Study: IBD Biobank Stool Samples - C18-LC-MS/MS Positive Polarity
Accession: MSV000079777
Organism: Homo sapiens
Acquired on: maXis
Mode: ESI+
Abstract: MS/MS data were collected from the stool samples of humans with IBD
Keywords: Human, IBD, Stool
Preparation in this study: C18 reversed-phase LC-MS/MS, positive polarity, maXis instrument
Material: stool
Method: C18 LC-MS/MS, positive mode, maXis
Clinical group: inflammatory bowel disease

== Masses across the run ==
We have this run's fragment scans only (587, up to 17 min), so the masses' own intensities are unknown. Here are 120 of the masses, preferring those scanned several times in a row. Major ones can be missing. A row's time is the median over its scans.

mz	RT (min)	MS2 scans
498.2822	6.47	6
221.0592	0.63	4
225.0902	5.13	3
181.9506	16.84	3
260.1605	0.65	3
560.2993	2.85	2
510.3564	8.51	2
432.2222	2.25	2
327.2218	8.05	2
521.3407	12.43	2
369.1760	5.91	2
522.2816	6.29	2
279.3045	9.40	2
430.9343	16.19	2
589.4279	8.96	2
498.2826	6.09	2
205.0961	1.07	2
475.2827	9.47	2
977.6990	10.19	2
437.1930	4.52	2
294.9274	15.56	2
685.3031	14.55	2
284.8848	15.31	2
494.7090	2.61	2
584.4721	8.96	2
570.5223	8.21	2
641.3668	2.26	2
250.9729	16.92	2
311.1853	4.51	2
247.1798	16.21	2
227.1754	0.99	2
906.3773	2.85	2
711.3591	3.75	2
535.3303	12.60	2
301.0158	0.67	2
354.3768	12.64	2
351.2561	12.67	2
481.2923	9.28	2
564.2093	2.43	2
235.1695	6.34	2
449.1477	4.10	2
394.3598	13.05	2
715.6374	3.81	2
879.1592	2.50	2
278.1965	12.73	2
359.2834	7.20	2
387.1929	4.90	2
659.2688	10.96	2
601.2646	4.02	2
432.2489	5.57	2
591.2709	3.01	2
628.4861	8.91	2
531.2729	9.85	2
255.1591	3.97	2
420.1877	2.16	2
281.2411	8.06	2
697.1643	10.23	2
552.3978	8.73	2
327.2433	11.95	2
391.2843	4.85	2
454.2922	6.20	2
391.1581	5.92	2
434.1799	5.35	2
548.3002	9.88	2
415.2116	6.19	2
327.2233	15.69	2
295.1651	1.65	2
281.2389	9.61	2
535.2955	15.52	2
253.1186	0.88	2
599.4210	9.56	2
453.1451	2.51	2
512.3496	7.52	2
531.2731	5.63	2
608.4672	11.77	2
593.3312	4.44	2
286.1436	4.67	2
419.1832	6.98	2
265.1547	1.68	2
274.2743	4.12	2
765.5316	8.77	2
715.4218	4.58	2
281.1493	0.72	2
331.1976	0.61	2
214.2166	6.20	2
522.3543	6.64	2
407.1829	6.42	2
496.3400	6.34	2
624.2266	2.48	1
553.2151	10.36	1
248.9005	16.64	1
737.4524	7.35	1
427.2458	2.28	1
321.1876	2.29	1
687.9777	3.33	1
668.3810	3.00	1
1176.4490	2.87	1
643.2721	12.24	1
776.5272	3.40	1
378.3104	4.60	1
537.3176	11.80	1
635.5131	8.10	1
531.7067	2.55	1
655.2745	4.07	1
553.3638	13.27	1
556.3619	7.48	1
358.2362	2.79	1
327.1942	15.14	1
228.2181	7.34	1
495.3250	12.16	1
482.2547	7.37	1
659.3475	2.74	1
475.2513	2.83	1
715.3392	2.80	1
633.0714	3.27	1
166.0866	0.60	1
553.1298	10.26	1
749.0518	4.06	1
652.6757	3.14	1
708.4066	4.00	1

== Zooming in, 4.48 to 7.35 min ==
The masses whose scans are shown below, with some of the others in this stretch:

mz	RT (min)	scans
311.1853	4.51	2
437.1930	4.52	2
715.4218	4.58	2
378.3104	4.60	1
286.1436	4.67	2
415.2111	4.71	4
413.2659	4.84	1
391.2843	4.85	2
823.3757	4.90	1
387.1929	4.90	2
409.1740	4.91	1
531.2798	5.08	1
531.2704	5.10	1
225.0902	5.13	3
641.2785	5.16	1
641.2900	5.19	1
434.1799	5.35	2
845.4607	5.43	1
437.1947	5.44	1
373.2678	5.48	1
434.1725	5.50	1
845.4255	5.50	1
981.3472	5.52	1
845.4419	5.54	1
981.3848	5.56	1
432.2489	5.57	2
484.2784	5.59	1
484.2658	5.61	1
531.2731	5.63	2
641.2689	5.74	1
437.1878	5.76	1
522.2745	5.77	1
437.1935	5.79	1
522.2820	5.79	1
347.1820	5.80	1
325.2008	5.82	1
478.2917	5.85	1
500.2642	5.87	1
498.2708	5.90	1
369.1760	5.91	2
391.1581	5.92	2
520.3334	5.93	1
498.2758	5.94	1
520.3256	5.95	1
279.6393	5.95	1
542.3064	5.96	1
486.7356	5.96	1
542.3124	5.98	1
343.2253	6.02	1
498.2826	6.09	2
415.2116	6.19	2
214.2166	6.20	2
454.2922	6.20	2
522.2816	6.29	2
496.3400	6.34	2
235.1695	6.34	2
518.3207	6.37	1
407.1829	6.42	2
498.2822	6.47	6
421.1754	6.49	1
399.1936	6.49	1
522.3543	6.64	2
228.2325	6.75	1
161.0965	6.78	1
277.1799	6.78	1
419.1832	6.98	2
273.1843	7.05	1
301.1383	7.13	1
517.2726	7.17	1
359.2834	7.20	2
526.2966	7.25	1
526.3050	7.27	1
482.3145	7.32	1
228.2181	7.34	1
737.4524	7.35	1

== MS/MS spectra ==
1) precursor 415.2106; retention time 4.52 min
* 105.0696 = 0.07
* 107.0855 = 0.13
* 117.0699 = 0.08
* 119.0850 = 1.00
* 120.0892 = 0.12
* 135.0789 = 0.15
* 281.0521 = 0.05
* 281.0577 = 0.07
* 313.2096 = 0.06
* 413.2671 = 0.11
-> Ion formula C24H31O6+; adduct and structure open. A better scan would help confirm this.
Peak formulas, by exact mass:
  135.0789: C9H11O+
  119.0850: C9H11+
  117.0699: C9H9+
  107.0855: C8H11+
  105.0696: C8H9+

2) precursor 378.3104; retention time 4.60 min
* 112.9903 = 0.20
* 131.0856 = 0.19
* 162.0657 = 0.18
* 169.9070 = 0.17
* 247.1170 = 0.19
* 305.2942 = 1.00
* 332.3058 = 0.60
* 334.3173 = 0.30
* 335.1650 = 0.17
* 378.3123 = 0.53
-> Precursor loses CH2O2 to 332.3058. Low-mass fragments fit 131.0856 C10H11+.

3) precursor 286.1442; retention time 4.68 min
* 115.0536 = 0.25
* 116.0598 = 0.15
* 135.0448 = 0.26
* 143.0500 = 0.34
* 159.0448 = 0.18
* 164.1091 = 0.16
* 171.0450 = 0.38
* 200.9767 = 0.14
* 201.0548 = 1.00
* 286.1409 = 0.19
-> Tentatively Piperine, O=C(C=CC=Cc1ccc2c(c1)OCO2)N1CCCCC1 (C17H19NO3, [M+H]+).

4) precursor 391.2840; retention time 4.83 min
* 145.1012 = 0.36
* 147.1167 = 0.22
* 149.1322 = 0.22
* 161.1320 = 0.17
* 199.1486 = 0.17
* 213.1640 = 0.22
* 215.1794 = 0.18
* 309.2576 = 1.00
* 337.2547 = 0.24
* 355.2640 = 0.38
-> 12-Ketolithocholic acid, C24H38O4, [M+H]+, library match (level 2). SMILES CC(CCC(=O)O)C1CCC2C3CCC4CC(O)CCC4(C)C3CC(=O)C12C.
Peak formulas, by exact mass:
  355.2640: C24H35O2+ loss of 2 H2O
  309.2576: C23H33+
  215.1794: C16H23+
  213.1640: C16H21+
  199.1486: C15H19+
  161.1320: C12H17+
  149.1322: C11H17+
  147.1167: C11H15+
  145.1012: C11H13+

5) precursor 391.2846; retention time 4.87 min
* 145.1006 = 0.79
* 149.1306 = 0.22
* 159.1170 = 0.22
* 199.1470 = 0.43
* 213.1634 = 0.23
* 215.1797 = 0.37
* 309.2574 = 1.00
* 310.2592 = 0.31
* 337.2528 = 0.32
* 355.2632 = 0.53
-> Tentative: 12-Ketolithocholic acid (C24H38O4, [M+H]+), CC(CCC(=O)O)C1CCC2C3CCC4CC(O)CCC4(C)C3CC(=O)C12C, or a close isomer.
Peak formulas, by exact mass:
  355.2632: C24H35O2+ loss of 2 H2O
  337.2528: C24H33O+ loss of 3 H2O
  309.2574: C23H33+
  215.1797: C16H23+
  213.1634: C16H21+
  199.1470: C15H19+
  159.1170: C12H15+
  145.1006: C11H13+

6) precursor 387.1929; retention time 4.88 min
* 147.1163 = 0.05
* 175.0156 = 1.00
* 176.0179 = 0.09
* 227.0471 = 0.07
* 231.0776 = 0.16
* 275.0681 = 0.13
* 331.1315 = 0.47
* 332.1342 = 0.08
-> Tentative composition C19H32O6P+.
Peak formulas, by exact mass:
  331.1315: C15H24O6P+ loss of C4H8
  275.0681: C11H16O6P+
  231.0776: C10H16O4P+
  227.0471: C10H12O4P+
  175.0156: C6H8O4P+
  147.1163: C11H15+
Chance of each structure for C19H31O6P [M+H]+:
  CC(C)(C)c1ccc(OP2(=O)OCC(CO)(CO)CO2)c(C(C)(C)C)c1 (in silico), p=0.18
  other, p=0.82

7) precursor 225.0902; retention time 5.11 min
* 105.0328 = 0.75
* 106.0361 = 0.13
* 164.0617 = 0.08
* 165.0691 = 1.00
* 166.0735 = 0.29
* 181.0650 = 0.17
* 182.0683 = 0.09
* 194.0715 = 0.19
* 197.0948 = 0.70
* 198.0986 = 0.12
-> Ion formula C15H13O2+; adduct and structure open.
Peak formulas, by exact mass:
  197.0948: C14H13O+ loss of CO
  194.0715: C14H10O+•
  181.0650: C13H9O+ loss of C2H4O
  165.0691: C13H9+ loss of C2H4O2
  105.0328: C7H5O+
Chance of each structure for C15H14O3 [M+H-H2O]+:
  methyl 2-hydroxy-2,2-diphenylacetate, COC(=O)C(O)(c1ccccc1)c1ccccc1, p=0.12
  2-hydroxy-2-methoxy-1,2-diphenylethanone, COC(O)(C(=O)c1ccccc1)c1ccccc1 (in silico), p=0.06
  other, p=0.82

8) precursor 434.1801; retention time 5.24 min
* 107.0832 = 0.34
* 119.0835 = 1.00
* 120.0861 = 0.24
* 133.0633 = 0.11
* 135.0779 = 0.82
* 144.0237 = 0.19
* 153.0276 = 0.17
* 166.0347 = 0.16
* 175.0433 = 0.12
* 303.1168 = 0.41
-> Not annotated.

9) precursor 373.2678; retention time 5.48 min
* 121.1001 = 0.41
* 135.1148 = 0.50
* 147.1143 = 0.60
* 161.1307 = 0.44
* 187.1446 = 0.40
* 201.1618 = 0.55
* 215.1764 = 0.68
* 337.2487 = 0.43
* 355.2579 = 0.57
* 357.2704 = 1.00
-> Precursor loses H2O to 355.2579.

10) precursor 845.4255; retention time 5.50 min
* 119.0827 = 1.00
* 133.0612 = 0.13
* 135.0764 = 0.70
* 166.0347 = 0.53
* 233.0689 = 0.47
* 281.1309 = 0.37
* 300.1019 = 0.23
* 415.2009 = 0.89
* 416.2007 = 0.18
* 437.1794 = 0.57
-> No annotation.

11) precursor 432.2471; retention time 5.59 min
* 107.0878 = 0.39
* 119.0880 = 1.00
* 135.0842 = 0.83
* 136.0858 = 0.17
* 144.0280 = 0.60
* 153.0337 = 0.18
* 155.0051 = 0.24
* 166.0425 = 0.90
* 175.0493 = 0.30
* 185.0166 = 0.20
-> Not annotated.

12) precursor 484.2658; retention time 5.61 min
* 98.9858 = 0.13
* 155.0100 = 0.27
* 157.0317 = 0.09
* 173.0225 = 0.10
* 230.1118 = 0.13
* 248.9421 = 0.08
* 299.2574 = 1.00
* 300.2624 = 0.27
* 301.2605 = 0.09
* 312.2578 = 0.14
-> A weak lead: LPS 15:0, C21H42NO9P, [M+H]+.
Peak formulas, by exact mass:
  299.2574: C18H35O3+
  155.0100: C3H8O5P+

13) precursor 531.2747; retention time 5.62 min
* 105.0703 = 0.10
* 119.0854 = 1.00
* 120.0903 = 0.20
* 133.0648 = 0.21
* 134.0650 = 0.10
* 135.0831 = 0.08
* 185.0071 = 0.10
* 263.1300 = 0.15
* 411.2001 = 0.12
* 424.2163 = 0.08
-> Low-mass fragments fit 119.0854 C9H11+, 105.0703 C8H9+.

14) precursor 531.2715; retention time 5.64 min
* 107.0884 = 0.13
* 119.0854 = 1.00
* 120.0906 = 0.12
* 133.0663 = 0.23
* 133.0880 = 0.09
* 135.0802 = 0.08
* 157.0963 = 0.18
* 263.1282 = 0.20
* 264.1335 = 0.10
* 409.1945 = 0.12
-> Low-mass fragments fit 119.0854 C9H11+.

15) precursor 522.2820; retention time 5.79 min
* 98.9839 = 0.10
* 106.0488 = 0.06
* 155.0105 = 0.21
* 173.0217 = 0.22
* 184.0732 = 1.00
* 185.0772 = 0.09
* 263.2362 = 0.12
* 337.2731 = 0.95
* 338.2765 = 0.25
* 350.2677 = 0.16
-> A weak lead: LPS 18:2, C24H44NO9P, [M+H]+.
Peak formulas, by exact mass:
  350.2677: C21H36NO3+
  337.2731: C21H37O3+
  263.2362: C18H31O+
  184.0732: C5H15NO4P+
  155.0105: C3H8O5P+
  106.0488: C3H8NO3+
  98.9839: H4O4P+

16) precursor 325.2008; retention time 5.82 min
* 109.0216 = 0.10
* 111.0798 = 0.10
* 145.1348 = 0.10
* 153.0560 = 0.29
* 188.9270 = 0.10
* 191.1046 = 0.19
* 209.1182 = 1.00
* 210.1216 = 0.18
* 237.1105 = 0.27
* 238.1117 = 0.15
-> Unassigned.

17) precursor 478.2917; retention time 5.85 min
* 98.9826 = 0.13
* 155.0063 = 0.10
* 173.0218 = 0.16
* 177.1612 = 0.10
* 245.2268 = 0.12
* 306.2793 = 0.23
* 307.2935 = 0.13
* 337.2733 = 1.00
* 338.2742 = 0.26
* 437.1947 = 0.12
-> [M+H]+ of LPE 18:2, C23H44NO7P (rule-based lipid annotation).
Peak formulas, by exact mass:
  337.2733: C21H37O3+
  306.2793: C20H36NO+
  245.2268: C18H29+

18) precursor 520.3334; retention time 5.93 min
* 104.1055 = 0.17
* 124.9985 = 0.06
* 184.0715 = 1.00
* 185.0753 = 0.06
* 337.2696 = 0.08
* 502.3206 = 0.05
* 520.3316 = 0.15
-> A weak lead: LPC 18:2, C26H50NO7P, [M+H]+.
Peak formulas, by exact mass:
  184.0715: C5H15NO4P+
  124.9985: C2H6O4P+
  104.1055: C5H14NO+

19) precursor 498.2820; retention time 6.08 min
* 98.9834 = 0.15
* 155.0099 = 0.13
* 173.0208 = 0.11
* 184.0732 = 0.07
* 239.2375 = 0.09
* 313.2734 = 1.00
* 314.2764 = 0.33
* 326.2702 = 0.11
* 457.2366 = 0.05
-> Lipid LPS 16:0 (C22H44NO9P, [M+H]+); chains and positions are not fixed.
Peak formulas, by exact mass:
  326.2702: C19H36NO3+
  313.2734: C19H37O3+
  239.2375: C16H31O+
  184.0732: C5H15NO4P+
  173.0208: C3H10O6P+
  155.0099: C3H8O5P+
  98.9834: H4O4P+

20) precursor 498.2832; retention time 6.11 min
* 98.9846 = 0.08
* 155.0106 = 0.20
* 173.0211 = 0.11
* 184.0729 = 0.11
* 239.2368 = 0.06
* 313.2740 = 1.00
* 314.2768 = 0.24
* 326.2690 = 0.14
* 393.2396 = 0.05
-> Lipid LPS 16:0 (C22H44NO9P, [M+H]+); chains and positions are not fixed.
Peak formulas, by exact mass:
  393.2396: C19H38O6P+
  326.2690: C19H36NO3+
  313.2740: C19H37O3+
  239.2368: C16H31O+
  184.0729: C5H15NO4P+
  173.0211: C3H10O6P+
  155.0106: C3H8O5P+
  98.9846: H4O4P+

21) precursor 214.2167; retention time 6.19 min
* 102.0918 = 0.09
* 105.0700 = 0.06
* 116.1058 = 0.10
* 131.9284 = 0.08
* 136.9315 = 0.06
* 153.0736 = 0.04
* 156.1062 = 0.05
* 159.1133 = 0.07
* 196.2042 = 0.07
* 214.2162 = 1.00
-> Tentative composition C13H28NO+.

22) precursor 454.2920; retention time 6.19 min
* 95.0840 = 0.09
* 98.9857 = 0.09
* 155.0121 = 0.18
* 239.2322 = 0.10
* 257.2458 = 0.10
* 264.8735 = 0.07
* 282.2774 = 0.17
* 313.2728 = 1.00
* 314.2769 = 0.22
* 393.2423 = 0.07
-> [M+H]+ of LPE 16:0, C21H44NO7P (rule-based lipid annotation).
Peak formulas, by exact mass:
  313.2728: C19H37O3+
  282.2774: C18H36NO+
  257.2458: C16H33O2+
  95.0840: C7H11+

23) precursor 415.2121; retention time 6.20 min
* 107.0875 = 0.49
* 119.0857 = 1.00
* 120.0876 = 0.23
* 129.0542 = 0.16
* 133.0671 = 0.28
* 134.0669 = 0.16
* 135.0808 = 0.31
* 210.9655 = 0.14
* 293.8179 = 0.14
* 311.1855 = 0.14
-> Tentative composition C24H31O6+.
Peak formulas, by exact mass:
  311.1855: C17H27O5+
  135.0808: C9H11O+
  129.0542: C6H9O3+
  119.0857: C9H11+

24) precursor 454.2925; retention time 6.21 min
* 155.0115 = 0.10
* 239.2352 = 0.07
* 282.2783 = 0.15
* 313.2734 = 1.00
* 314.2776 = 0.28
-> Level 3: LPE 16:0 | C21H44NO7P | [M+H]+.
Peak formulas, by exact mass:
  313.2734: C19H37O3+
  282.2783: C18H36NO+
  239.2352: C16H31O+

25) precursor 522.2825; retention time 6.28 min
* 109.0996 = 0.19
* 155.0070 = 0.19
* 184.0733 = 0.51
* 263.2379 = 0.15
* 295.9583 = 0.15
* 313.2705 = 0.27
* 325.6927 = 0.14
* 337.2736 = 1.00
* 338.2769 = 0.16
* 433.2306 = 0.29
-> Tentative composition C24H45NO9P+.

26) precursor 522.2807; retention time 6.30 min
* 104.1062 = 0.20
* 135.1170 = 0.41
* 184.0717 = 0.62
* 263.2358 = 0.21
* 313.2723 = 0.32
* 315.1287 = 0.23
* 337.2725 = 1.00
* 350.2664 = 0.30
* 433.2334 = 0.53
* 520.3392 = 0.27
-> Tentative composition C24H45NO9P+. Class: Glycerophospholipids.
Peak formulas, by exact mass:
  433.2334: C21H38O7P+ loss of C3H7NO2
  350.2664: C21H36NO3+
  337.2725: C21H37O3+
  313.2723: C19H37O3+
  263.2358: C18H31O+
  184.0717: C5H15NO4P+
  135.1170: C10H15+
  104.1062: C5H14NO+

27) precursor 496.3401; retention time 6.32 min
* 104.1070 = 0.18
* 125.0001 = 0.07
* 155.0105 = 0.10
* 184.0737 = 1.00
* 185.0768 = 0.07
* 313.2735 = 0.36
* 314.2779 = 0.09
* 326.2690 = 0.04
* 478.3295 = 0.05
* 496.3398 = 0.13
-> lysophosphatidylcholine; LPC 16:0; C24H50NO7P; [M+H]+.
Peak formulas, by exact mass:
  496.3398: C24H51NO7P+ precursor
  478.3295: C24H49NO6P+ loss of H2O
  326.2690: C19H36NO3+
  313.2735: C19H37O3+
  155.0105: C3H8O5P+
  125.0001: C2H6O4P+
  104.1070: C5H14NO+

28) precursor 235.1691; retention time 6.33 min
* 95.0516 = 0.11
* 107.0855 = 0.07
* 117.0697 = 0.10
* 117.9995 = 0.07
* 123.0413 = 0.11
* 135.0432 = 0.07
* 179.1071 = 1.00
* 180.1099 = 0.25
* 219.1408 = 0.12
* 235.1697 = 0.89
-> C15H23O2+; most likely C15H22O2 as [M+H]+. No structure assigned.
Peak formulas, by exact mass:
  235.1697: C15H23O2+ precursor
  179.1071: C11H15O2+ loss of C4H8
  135.0432: C8H7O2+
  117.0697: C9H9+
  107.0855: C8H11+

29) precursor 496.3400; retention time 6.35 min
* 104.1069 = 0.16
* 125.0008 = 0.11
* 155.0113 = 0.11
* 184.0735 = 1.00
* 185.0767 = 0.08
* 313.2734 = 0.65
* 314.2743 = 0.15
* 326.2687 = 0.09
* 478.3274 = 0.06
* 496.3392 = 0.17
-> lysophosphatidylcholine; LPC 16:0; C24H50NO7P; [M+H]+. The spectrum gives chain length, not branching or attachment site.
Peak formulas, by exact mass:
  496.3392: C24H51NO7P+ precursor
  478.3274: C24H49NO6P+ loss of H2O
  326.2687: C19H36NO3+
  313.2734: C19H37O3+
  184.0735: C5H15NO4P+
  104.1069: C5H14NO+

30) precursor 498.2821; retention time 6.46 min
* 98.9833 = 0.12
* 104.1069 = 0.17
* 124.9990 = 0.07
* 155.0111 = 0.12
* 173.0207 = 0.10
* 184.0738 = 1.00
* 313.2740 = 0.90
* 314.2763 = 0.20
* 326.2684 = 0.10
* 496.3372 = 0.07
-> A weak lead: LPS 16:0, C22H44NO9P, [M+H]+.
Peak formulas, by exact mass:
  326.2684: C19H36NO3+
  313.2740: C19H37O3+
  173.0207: C3H10O6P+
  124.9990: C2H6O4P+
  104.1069: C5H14NO+
  98.9833: H4O4P+

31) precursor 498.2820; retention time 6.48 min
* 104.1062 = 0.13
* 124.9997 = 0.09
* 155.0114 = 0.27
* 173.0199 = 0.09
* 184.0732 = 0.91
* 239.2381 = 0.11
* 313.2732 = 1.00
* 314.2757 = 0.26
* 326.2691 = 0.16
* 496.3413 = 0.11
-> A weak lead: LPS 16:0, C22H44NO9P, [M+H]+.
Peak formulas, by exact mass:
  326.2691: C19H36NO3+
  313.2732: C19H37O3+
  184.0732: C5H15NO4P+
  173.0199: C3H10O6P+
  124.9997: C2H6O4P+
  104.1062: C5H14NO+

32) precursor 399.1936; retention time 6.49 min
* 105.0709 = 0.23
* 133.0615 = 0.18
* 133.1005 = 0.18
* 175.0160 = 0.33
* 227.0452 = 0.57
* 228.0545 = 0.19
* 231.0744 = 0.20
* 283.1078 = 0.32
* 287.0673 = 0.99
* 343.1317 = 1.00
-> Precursor loses C4H8 to 343.1317. Low-mass fragments fit 133.1005 C10H13+.

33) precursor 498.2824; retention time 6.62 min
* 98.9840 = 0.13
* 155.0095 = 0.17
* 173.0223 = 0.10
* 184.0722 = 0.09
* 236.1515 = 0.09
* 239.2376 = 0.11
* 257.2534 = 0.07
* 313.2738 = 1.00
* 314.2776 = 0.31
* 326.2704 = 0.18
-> Ion formula C22H45NO9P+; adduct and structure open. Class: Glycerophospholipids.
Peak formulas, by exact mass:
  313.2738: C19H37O3+
  239.2376: C16H31O+
  184.0722: C5H15NO4P+
  155.0095: C3H8O5P+
  98.9840: H4O4P+

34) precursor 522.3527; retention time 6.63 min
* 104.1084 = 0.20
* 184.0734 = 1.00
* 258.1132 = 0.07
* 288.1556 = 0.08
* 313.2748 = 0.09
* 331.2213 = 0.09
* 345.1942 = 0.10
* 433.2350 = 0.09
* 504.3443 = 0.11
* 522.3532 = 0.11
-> Ion formula C26H53NO7P+; adduct and structure open. Class: Glycerophospholipids.
Peak formulas, by exact mass:
  522.3532: C26H53NO7P+ precursor
  504.3443: C26H51NO6P+ loss of H2O
  313.2748: C19H37O3+
  288.1556: C10H27NO6P+
  184.0734: C5H15NO4P+

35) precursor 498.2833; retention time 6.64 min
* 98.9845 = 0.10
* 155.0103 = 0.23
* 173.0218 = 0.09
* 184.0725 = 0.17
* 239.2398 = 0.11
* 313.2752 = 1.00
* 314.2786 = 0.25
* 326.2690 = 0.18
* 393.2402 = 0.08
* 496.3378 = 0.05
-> Ion formula C22H45NO9P+; adduct and structure open.

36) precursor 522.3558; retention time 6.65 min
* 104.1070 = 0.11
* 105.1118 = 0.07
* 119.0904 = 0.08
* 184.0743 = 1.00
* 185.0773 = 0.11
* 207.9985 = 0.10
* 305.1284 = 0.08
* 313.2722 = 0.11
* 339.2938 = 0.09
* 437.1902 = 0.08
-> Fragments are those of a lysophosphatidylcholine. Mass fits LPC 18:1, C26H52NO7P, as [M+H]+.
Peak formulas, by exact mass:
  313.2722: C19H37O3+
  207.9985: C5H7NO6P+
  104.1070: C5H14NO+

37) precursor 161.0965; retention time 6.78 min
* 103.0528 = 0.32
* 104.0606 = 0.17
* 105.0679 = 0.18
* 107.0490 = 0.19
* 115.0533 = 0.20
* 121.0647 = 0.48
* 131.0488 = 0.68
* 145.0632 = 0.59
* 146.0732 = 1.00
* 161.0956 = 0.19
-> Ion formula C11H13O+; adduct and structure open.
Peak formulas, by exact mass:
  161.0956: C11H13O+ precursor
  146.0732: C10H10O+•
  145.0632: C10H9O+ loss of CH4
  131.0488: C9H7O+ loss of C2H6
  121.0647: C8H9O+ loss of C3H4
  115.0533: C9H7+ loss of C2H6O
  107.0490: C7H7O+ loss of C4H6
  104.0606: C8H8+•
  103.0528: C8H7+ loss of C3H6O

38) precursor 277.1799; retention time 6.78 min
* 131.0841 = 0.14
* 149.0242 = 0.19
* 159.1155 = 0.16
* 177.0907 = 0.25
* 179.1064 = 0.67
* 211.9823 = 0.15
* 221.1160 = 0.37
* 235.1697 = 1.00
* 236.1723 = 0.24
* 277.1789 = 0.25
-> Tentative composition C17H25O3+.
Peak formulas, by exact mass:
  277.1789: C17H25O3+ precursor
  235.1697: C15H23O2+ loss of C2H2O
  221.1160: C13H17O3+ loss of C4H8
  179.1064: C11H15O2+ loss of C6H10O
  177.0907: C11H13O2+
  159.1155: C12H15+
  131.0841: C10H11+

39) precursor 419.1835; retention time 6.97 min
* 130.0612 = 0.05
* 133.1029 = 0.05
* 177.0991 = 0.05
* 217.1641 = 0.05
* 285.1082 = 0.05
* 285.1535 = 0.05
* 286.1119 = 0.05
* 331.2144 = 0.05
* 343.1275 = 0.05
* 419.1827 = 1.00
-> Tentative composition C24H28NaO5+. Another ion of the same compound would help confirm this.

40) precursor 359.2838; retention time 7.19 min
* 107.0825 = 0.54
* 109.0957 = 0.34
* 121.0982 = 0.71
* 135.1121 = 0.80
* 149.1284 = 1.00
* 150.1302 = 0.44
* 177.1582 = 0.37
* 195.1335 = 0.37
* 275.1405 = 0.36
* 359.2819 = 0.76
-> Unknown.

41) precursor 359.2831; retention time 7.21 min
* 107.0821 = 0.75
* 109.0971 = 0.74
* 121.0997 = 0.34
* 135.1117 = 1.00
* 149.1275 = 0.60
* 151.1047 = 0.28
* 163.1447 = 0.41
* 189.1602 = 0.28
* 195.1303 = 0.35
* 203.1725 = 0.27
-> Low-mass fragments fit 149.1275 C6H17N2O2+, 135.1117 C5H15N2O2+.

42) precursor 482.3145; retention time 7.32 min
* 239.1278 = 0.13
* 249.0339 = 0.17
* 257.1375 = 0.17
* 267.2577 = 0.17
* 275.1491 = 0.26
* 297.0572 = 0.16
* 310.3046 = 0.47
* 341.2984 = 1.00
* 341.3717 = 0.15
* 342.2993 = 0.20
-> Unknown.

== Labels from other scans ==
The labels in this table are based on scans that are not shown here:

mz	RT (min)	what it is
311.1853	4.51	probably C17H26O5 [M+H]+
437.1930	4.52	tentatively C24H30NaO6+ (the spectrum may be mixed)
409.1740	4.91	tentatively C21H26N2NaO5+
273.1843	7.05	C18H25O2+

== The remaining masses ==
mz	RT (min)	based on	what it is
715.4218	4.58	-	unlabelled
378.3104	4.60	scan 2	unlabelled
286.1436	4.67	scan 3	tentatively Piperine, C17H19NO3 [M+H]+
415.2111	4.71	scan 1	probably C24H31O6+
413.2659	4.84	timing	probably [M+Na]+ of the molecule that gives 391.2843 (putatively 12-Ketolithocholic acid)
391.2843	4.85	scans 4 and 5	putatively 12-Ketolithocholic acid, C24H38O4 [M+H]+
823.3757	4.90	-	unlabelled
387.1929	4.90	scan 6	tentatively C19H32O6P+
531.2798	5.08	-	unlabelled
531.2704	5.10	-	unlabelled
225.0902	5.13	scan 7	C15H13O2+
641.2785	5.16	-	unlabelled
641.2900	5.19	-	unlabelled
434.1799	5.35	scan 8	unlabelled
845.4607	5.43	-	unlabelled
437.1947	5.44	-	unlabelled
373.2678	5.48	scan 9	unlabelled
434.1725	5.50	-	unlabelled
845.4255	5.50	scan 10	unlabelled
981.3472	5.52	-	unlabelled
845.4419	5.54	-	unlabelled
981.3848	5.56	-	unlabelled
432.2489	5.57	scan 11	unlabelled
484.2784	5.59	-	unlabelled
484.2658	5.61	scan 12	tentatively LPS 15:0, C21H42NO9P [M+H]+
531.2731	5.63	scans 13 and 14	unlabelled
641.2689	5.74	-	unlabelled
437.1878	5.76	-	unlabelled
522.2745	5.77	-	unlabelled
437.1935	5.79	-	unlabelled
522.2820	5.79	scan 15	tentatively LPS 18:2, C24H44NO9P [M+H]+
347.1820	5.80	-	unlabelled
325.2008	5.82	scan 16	unlabelled
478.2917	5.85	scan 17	LPE 18:2, C23H44NO7P [M+H]+
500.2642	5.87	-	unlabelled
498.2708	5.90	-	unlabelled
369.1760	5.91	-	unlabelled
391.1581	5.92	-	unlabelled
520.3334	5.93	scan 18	tentatively LPC 18:2, C26H50NO7P [M+H]+
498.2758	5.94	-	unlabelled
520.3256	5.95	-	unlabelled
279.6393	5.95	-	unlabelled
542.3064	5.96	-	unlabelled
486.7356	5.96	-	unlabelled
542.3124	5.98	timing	probably [M+Na]+ of the molecule that gives 520.3334 (tentatively LPC 18:2)
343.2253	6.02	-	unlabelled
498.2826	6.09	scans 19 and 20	LPS 16:0, C22H44NO9P [M+H]+
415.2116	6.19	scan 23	tentatively C24H31O6+
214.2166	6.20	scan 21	tentatively C13H28NO+
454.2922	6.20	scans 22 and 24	LPE 16:0, C21H44NO7P [M+H]+
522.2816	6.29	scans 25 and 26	tentatively C24H45NO9P+
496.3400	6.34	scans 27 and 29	LPC 16:0, C24H50NO7P [M+H]+
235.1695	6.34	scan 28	probably C15H22O2 [M+H]+
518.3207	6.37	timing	probably [M+Na]+ of the molecule that gives 496.3400 (LPC 16:0)
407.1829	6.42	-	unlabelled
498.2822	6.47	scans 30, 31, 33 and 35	tentatively LPS 16:0, C22H44NO9P [M+H]+
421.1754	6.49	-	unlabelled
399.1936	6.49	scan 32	unlabelled
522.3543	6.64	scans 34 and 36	LPC 18:1, C26H52NO7P [M+H]+
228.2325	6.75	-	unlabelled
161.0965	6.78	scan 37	C11H13O+
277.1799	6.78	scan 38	tentatively C17H25O3+
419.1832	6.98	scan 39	tentatively C24H28NaO5+
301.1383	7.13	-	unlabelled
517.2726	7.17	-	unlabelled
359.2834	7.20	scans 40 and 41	unlabelled
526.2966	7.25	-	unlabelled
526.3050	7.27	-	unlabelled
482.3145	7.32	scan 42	unlabelled
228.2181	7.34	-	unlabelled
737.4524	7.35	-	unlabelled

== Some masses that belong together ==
- At 4.85 min, 2 masses probably come from one molecule, putatively 12-Ketolithocholic acid (C24H38O4): 391.2843 [M+H]+ and 413.2659 [M+Na]+.
- At 5.93 min, 2 masses probably come from one molecule, tentatively LPC 18:2 (C26H50NO7P): 520.3334 [M+H]+ and 542.3124 [M+Na]+.
- At 6.34 min, 2 masses probably come from one molecule, LPC 16:0 (C24H50NO7P): 496.3400 [M+H]+ and 518.3207 [M+Na]+.